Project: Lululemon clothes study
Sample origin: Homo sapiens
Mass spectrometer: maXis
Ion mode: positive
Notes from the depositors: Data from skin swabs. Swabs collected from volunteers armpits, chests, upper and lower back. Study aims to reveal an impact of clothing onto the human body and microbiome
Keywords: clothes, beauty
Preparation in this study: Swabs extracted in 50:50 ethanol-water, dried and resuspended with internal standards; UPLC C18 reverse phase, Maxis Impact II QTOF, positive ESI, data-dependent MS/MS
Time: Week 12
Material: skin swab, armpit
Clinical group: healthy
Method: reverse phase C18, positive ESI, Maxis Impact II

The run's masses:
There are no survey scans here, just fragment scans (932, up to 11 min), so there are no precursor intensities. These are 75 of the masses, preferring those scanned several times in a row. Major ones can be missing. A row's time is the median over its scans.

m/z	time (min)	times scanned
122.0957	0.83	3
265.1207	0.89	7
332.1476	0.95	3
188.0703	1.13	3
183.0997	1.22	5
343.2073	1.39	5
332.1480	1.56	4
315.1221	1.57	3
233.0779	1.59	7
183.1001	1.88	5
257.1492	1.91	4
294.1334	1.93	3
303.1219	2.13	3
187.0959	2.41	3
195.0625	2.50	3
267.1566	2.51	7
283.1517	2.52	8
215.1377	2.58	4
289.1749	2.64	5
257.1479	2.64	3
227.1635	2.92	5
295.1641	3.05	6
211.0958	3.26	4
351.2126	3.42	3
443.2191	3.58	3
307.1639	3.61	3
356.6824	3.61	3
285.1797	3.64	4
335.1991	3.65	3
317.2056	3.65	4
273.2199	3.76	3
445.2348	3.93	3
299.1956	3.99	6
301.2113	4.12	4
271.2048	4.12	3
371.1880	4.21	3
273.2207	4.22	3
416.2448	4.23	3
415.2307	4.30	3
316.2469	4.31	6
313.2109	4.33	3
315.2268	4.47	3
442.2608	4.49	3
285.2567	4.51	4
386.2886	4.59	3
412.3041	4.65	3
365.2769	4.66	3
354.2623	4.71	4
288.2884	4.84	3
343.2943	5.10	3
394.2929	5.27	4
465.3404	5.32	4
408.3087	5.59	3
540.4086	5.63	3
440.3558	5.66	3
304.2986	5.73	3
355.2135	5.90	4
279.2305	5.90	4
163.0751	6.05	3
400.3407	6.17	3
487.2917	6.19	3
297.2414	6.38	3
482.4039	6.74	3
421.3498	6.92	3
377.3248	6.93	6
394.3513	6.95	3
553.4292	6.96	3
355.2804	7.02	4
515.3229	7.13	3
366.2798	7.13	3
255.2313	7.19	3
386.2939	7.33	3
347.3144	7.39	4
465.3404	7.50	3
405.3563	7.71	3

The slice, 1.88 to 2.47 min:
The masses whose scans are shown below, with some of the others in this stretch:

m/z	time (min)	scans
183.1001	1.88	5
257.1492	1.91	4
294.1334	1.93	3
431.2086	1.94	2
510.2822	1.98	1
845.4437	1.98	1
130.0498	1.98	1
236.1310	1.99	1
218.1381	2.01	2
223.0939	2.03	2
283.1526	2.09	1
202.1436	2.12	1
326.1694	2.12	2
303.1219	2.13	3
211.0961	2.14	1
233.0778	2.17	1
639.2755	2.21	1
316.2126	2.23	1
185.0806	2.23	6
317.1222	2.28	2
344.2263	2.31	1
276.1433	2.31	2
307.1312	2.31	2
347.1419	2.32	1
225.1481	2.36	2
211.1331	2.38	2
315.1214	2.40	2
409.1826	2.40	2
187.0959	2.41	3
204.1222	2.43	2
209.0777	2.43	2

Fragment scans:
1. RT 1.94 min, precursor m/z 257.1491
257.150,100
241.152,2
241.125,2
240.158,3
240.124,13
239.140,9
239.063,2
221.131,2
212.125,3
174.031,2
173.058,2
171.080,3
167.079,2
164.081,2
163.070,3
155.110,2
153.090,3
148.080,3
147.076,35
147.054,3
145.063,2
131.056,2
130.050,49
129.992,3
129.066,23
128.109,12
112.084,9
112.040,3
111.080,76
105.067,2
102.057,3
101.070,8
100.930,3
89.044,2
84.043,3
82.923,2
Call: C12H21N2O4+; most likely C12H20N2O4 as [M+H]+. No structure assigned. Estimated probability 0.93. Likely class: Carboxylic acids and derivatives.
Annotated peaks: m/z 101.070 C4H9N2O+; m/z 111.080 C7H11O+; m/z 128.109 C7H14NO+; m/z 129.066 C5H9N2O2+; m/z 130.050 C5H8NO3+; m/z 147.076 C5H11N2O3+; m/z 239.140 C12H19N2O3+; m/z 240.124 C12H18NO4+; m/z 257.150 C12H21N2O4+ (precursor)

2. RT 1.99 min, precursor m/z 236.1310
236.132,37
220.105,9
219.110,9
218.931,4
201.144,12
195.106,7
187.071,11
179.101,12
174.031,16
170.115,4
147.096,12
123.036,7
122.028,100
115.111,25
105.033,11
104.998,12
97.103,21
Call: C10H22NO3S+; most likely C10H21NO3S as [M+H]+. No structure assigned. Estimated probability 0.93. Likely class: Carboxylic acids and derivatives.
Ranked candidates for C10H21NO3S [M+H]+: S-(1-hydroxy-3-methylhexan-3-yl)-cysteine, CCCC(C)(CCO)SCC(N)C(=O)O: 0.41; other: 0.59
Annotated peaks: m/z 97.103 C7H13+; m/z 105.033 C7H5O+; m/z 115.111 C7H15O+; m/z 122.028 C3H8NO2S+; m/z 195.106 C8H19O3S+; m/z 236.132 C10H22NO3S+ (precursor)

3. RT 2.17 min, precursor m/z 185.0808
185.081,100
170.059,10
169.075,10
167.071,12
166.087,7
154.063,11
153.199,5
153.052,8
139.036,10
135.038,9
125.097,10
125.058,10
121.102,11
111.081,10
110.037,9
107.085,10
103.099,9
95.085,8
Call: Composition C9H13O4+; not identified further. Estimated probability 0.95.
Annotated peaks: m/z 95.085 C7H11+; m/z 107.085 C8H11+; m/z 111.081 C7H11O+; m/z 125.058 C7H9O2+; m/z 167.071 C9H11O3+; m/z 185.081 C9H13O4+ (precursor)

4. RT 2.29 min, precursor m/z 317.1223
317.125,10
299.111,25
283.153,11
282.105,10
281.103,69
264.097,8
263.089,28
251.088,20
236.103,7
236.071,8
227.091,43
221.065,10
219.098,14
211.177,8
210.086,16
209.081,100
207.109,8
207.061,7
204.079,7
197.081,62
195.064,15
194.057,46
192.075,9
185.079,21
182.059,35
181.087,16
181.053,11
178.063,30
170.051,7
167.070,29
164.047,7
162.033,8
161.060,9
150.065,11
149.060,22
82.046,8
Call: Composition C14H21O8+; not identified further. Possibly formed in the source. Estimated probability 1.00.
Annotated peaks: m/z 149.060 C9H9O2+; m/z 161.060 C10H9O2+; m/z 167.070 C9H11O3+; m/z 181.087 C10H13O3+; m/z 185.079 C9H13O4+; m/z 195.064 C10H11O4+; m/z 197.081 C10H13O4+; m/z 209.081 C11H13O4+; m/z 221.065 C8H13O7+; m/z 227.091 C11H15O5+; m/z 263.089 C14H15O5+; m/z 281.103 C14H17O6+; m/z 299.111 C14H19O7+; m/z 317.125 C14H21O8+ (precursor)

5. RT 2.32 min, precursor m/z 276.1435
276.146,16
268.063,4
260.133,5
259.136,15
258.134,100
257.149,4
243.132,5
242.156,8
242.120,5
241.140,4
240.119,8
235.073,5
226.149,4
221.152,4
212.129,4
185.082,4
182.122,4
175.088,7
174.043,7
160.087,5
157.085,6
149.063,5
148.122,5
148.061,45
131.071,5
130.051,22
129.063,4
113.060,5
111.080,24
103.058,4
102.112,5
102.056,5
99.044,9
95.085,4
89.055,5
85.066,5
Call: C12H22NO6+; most likely C12H21NO6 as [M+H]+. No structure assigned. Estimated probability 0.94. Likely class: Carboxylic acids and derivatives.
Ranked candidates for C12H21NO6 [M+H]+: CCCC(O)CCC(=O)NC(CCC(=O)O)C(=O)O (in silico): 0.08; 2-(3-hydroxyheptanoylamino)pentanedioic acid, CCCCC(O)CC(=O)NC(CCC(=O)O)C(=O)O (in silico): 0.08; other: 0.84
Annotated peaks: m/z 85.066 C5H9O+; m/z 95.085 C7H11+; m/z 99.044 C5H7O2+; m/z 102.056 C4H8NO2+; m/z 111.080 C7H11O+; m/z 113.060 C6H9O2+; m/z 130.051 C5H8NO3+; m/z 131.071 C6H11O3+; m/z 148.061 C5H10NO4+; m/z 157.085 C8H13O3+; m/z 185.082 C9H13O4+; m/z 212.129 C11H18NO3+; m/z 258.134 C12H20NO5+; m/z 276.146 C12H22NO6+ (precursor)

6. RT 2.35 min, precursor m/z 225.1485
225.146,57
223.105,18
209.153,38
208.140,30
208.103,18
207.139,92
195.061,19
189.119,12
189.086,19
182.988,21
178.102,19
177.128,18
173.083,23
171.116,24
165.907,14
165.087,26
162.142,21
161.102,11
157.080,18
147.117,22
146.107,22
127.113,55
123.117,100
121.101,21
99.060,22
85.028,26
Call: Best ion formula, uncertain: C13H21O3+. Estimated probability 0.84.
Ranked candidates for C13H20O3 [M+H]+: CC(=O)C=CC12OC1(C)CC(O)CC2(C)C: 0.07; CC(=O)C1C=C2C(C)(CCC(O)C2(C)C)O1: 0.06; other: 0.87
Annotated peaks: m/z 85.028 C4H5O2+; m/z 121.101 C9H13+; m/z 123.117 C9H15+; m/z 127.113 C8H15O+; m/z 147.117 C11H15+; m/z 171.116 C13H15+; m/z 177.128 C12H17O+; m/z 207.139 C13H19O2+; m/z 225.146 C13H21O3+ (precursor)

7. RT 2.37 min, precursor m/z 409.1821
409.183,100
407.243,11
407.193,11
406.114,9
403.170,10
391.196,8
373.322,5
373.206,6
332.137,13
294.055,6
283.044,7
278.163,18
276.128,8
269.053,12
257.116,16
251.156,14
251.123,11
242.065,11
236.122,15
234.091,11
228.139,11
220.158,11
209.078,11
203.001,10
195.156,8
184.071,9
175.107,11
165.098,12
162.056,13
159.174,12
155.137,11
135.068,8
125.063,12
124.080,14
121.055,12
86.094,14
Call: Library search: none. No confident formula. Neutral losses: HCl to 373.206. Small ions: 159.174 C10H23O+.

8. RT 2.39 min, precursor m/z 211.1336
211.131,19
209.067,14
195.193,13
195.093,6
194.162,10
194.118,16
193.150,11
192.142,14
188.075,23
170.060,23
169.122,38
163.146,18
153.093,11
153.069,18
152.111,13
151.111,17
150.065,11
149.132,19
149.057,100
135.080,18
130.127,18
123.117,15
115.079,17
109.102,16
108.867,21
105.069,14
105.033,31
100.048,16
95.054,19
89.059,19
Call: Composition C12H19O3+; not identified further. A better scan would help confirm this. Some main peaks are unassigned, so the spectrum may be mixed.

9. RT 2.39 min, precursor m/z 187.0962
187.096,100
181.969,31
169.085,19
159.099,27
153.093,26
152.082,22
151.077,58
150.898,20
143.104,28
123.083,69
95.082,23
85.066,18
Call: Composition C9H15O4+; not identified further. A better scan would help confirm this.

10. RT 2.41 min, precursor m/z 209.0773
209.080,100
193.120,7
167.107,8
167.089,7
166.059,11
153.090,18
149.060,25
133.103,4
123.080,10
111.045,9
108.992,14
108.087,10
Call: Best ion formula, uncertain: C9H14NaO4+. A better scan would help confirm this. Estimated probability 0.79.
Annotated peaks: m/z 111.045 C6H7O2+; m/z 149.060 C9H9O2+; m/z 209.080 C9H14NaO4+ (precursor)

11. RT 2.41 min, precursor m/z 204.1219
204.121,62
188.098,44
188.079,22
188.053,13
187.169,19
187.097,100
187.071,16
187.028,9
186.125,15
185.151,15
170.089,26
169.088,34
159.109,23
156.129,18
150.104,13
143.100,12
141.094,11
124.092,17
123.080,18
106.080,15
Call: Best ion formula, uncertain: C9H18NO4+. A better scan would help confirm this. Some main peaks are unassigned, so the spectrum may be mixed.

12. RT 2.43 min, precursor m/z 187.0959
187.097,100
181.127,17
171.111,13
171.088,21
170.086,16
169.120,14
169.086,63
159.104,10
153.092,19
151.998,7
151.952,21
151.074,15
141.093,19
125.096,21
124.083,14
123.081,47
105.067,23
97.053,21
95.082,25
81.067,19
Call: C9H15O4+; most likely C9H14O4 as [M+H]+. No structure assigned.

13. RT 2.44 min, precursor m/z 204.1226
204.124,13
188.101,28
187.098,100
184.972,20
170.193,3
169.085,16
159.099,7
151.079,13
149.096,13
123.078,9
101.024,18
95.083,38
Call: Elutes with scan 12, and the two masses fit one molecule, C9H14O4, as [M+H]+ there and [M+NH4]+ here. That would make the ion C9H18NO4+.
Ranked candidates for C9H14O4 [M+NH4]+: 5-(2-Methylpropyl)tetrahydro-2-oxo-3-furancarboxylic acid, CC(C)CC1CC(C(=O)O)C(=O)O1: 0.11; 5-Butyltetrahydro-2-oxo-3-furancarboxylic acid, CCCCC1CC(C(=O)O)C(=O)O1: 0.04; 3-(Carboxymethyl)-2,2-dimethylcyclobutanecarboxylic acid, CC1(C)C(CC(=O)O)CC1C(=O)O: 0.03; 4-butyl-5-oxooxolane-2-carboxylic acid, CCCCC1CC(C(=O)O)OC1=O: 0.03; other: 0.79
Annotated peaks: m/z 101.024 C4H5O3+; m/z 169.085 C9H13O3+; m/z 187.098 C9H15O4+; m/z 204.124 C9H18NO4+ (precursor)

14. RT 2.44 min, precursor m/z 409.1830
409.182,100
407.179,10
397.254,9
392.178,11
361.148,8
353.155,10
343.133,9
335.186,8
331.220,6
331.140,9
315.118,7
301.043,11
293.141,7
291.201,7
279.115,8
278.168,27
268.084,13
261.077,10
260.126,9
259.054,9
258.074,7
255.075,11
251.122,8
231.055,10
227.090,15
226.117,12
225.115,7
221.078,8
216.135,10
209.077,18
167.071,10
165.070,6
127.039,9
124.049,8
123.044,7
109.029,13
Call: Best ion formula, uncertain: C19H30NaO8+. Another ion of the same compound would help confirm this. Estimated probability 0.79.
Annotated peaks: m/z 109.029 C6H5O2+; m/z 123.044 C7H7O2+; m/z 127.039 C6H7O3+; m/z 165.070 C13H9+; m/z 167.071 C9H11O3+; m/z 209.077 C9H14NaO4+; m/z 221.078 C10H14NaO4+; m/z 225.115 C12H17O4+; m/z 293.141 C16H21O5+; m/z 343.133 C14H24NaO8+; m/z 353.155 C16H26NaO7+; m/z 409.182 C19H30NaO8+ (precursor)

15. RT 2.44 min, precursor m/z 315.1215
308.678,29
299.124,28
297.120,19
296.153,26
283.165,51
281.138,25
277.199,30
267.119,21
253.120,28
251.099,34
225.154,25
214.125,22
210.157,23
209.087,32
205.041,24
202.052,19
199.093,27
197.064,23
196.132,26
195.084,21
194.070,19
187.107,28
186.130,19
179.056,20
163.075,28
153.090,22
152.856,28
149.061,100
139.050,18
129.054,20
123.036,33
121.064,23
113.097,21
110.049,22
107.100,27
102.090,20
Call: Best ion formula, uncertain: C18H19O5+. A better scan would help confirm this. Some main peaks are unassigned, so the spectrum may be mixed.

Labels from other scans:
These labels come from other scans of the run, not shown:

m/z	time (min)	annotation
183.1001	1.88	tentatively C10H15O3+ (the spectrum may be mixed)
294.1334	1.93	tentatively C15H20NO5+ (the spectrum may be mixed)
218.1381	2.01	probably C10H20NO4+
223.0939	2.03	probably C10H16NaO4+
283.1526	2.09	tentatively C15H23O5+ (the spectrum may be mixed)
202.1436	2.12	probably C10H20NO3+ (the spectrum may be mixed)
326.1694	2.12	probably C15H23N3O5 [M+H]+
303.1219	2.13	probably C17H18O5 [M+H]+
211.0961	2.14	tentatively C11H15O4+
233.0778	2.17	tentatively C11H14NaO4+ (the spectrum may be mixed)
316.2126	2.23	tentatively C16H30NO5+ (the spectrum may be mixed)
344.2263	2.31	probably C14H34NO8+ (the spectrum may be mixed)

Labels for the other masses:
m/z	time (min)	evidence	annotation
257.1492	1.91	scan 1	probably C12H20N2O4 [M+H]+
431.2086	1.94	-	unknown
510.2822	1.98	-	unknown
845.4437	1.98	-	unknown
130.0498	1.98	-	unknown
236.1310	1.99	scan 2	probably C10H21NO3S [M+H]+
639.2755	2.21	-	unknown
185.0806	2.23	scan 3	C9H13O4+
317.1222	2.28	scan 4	C14H21O8+
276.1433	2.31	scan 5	probably C12H21NO6 [M+H]+
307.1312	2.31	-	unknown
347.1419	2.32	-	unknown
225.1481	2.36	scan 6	tentatively C13H21O3+
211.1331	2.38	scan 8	probably C12H19O3+ (the spectrum may be mixed)
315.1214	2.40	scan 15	tentatively C18H19O5+ (the spectrum may be mixed)
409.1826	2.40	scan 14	tentatively C19H30NaO8+
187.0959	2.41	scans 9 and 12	probably C9H14O4 [M+H]+
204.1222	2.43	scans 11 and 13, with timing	probably [M+NH4]+ of the molecule that gives 187.0959 (C9H14O4)
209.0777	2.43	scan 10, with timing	probably [M+Na]+ of the molecule that gives 187.0959 (C9H14O4)

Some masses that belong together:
- At 2.41 min, 3 masses probably come from one molecule, C9H14O4: 187.0959 [M+H]+, 209.0777 [M+Na]+ and 204.1222 [M+NH4]+.